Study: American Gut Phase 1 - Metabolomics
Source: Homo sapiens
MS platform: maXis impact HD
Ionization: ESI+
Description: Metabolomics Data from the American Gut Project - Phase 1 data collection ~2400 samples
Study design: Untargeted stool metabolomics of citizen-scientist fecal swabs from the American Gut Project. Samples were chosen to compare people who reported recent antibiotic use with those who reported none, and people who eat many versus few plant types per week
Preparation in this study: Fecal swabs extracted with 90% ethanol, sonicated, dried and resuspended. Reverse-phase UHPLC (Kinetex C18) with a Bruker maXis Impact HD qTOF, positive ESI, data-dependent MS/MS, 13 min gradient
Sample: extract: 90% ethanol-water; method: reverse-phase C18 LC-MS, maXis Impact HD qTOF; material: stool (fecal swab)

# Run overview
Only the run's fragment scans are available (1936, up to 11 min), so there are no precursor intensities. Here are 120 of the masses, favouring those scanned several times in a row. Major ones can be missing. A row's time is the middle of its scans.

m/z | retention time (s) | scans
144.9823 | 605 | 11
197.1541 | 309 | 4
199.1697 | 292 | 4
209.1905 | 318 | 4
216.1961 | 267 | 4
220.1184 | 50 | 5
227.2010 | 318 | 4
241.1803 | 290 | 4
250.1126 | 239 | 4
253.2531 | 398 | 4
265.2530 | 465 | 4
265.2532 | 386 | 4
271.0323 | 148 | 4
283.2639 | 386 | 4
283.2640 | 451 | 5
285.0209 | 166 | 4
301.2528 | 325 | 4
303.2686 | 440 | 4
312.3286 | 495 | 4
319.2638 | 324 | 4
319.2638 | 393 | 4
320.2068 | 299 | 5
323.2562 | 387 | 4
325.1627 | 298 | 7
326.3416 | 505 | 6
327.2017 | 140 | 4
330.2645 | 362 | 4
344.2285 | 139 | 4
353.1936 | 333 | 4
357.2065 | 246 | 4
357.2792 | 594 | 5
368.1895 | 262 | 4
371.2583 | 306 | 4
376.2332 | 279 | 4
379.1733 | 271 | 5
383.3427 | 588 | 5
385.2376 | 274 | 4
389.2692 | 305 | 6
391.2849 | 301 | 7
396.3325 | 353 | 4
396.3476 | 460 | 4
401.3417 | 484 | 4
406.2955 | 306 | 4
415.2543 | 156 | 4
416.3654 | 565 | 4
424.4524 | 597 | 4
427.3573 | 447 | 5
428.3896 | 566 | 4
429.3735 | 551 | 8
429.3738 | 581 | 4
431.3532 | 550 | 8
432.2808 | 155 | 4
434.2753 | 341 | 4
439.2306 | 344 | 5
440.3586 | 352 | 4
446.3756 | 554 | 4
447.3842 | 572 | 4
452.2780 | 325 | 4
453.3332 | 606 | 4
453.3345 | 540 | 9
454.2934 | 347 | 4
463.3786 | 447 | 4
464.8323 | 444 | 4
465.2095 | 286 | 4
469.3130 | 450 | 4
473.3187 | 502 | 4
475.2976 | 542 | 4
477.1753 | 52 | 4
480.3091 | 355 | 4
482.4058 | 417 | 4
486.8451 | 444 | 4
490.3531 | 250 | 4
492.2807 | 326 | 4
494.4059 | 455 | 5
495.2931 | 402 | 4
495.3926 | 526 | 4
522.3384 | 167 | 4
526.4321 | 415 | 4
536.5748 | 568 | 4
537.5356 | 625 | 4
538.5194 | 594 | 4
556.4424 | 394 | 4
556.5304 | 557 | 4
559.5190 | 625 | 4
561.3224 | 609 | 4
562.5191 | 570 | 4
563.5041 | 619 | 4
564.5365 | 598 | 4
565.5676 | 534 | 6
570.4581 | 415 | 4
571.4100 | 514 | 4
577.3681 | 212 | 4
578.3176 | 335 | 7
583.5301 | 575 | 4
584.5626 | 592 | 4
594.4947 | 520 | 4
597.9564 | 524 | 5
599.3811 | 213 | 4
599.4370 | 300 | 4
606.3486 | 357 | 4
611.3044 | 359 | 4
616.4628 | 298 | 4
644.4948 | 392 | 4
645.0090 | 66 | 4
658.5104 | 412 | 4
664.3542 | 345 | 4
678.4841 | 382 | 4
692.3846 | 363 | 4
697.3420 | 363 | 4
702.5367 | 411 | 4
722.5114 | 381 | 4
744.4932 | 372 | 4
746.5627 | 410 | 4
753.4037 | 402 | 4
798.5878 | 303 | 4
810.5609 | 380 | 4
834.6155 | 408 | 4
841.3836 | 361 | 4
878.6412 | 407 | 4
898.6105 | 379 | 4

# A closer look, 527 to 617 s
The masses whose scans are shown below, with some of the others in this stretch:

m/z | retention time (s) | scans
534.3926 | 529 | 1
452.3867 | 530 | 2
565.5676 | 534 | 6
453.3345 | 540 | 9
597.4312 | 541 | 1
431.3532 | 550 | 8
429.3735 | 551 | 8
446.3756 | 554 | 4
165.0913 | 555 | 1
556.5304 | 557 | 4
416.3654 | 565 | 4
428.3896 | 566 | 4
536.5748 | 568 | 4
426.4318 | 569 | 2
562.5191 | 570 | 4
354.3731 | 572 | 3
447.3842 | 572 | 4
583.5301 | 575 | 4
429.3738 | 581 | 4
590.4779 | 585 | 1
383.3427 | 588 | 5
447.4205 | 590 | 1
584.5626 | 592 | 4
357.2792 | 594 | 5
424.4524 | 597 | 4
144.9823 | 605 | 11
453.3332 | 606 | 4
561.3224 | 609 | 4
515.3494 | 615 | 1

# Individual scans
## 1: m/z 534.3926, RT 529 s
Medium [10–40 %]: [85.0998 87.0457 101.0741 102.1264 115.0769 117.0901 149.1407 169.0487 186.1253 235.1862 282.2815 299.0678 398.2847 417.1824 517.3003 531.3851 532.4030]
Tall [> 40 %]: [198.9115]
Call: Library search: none. No formula scored well.

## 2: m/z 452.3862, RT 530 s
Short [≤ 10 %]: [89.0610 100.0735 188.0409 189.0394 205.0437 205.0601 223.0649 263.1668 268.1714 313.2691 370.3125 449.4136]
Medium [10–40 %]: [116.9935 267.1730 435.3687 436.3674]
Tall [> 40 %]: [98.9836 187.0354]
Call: Best ion formula, uncertain: C24H55NO4P+. (p = 0.68).
Peaks: m/z 267.1730 C12H28O4P+ (loss of C12H27N); m/z 98.9836 H4O4P+
Chance of each structure for C24H51O4P [M+NH4]+: 0.10 Tris(2-ethylhexyl)phosphate, CCCCC(CC)COP(=O)(OCC(CC)CCCC)OCC(CC)CCCC; 0.90 not listed

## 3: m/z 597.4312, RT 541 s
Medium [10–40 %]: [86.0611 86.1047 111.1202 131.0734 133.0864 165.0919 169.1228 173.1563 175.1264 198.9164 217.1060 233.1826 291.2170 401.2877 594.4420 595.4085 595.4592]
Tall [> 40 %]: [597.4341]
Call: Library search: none. No formula scored well. Low-mass fragments fit 169.1228 C10H17O2+, 165.0919 C10H13O2+.

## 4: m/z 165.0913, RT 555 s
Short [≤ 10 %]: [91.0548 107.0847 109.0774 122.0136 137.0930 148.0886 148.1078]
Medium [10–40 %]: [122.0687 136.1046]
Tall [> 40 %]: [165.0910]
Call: Best ion formula, uncertain: C10H13O2+.

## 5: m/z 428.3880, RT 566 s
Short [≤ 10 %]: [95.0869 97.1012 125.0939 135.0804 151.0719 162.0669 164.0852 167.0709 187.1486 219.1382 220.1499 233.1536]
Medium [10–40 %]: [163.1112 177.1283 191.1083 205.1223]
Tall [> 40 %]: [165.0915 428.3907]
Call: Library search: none. No formula scored well. Low-mass fragments fit 167.0709 C9H11O3+, 165.0915 C10H13O2+, 135.0804 C9H11O+, 97.1012 C7H13+.

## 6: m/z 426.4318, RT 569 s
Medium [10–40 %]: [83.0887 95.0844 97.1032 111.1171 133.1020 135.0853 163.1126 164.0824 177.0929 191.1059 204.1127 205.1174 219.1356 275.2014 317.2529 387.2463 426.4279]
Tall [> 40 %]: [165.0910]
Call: Best ion formula, uncertain: C27H56NO2+. This scan alone may not settle the call.

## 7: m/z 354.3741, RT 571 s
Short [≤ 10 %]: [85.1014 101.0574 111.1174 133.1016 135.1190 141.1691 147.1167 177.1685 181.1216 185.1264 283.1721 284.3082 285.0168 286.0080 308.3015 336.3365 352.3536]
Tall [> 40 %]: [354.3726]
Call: Best ion formula, uncertain: C23H48NO+. This scan alone may not settle the call.

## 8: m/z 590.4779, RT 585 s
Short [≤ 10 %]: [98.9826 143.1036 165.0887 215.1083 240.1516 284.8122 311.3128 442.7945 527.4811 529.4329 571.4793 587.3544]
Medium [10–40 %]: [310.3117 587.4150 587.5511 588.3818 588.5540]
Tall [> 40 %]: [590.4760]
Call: Best ion formula, uncertain: C34H65NNaO5+. Another ion of the same compound would help confirm this.

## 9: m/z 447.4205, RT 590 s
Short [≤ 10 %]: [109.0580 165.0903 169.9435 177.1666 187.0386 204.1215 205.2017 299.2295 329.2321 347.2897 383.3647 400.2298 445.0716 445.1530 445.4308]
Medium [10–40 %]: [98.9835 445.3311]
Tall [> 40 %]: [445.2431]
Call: Best ion formula, uncertain: C30H55O2+. Another ion of the same compound would help confirm this. Some main peaks are unassigned, so the spectrum may be mixed.

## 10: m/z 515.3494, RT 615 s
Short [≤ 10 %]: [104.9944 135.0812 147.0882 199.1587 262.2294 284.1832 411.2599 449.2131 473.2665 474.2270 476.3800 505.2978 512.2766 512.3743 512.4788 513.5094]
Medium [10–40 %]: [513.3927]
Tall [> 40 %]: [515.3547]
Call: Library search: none. No formula scored well. Low-mass fragments fit 135.0812 C9H11O+.

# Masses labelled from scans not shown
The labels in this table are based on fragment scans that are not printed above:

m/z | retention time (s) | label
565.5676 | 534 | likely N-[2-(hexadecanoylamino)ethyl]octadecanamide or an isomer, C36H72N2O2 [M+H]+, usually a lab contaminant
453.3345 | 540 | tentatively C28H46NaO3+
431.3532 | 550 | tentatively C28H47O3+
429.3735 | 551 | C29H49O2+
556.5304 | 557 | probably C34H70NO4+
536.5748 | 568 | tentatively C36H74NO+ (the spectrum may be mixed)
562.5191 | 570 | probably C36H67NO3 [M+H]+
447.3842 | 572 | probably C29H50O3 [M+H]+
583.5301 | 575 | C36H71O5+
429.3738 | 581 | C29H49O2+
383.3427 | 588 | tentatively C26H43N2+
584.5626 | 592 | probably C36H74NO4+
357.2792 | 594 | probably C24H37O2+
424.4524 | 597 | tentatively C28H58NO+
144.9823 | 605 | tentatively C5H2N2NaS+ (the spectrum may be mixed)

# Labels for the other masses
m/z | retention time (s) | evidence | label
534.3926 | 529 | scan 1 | unassigned
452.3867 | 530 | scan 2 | tentatively C24H55NO4P+
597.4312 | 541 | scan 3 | unassigned
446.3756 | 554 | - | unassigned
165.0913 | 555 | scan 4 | tentatively C10H13O2+
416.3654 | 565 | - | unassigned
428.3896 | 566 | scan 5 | unassigned
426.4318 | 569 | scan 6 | tentatively C27H56NO2+
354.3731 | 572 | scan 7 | tentatively C23H48NO+
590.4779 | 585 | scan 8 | tentatively C34H65NNaO5+
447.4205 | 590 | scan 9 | tentatively C30H55O2+ (the spectrum may be mixed)
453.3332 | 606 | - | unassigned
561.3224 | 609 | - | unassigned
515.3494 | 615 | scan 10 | unassigned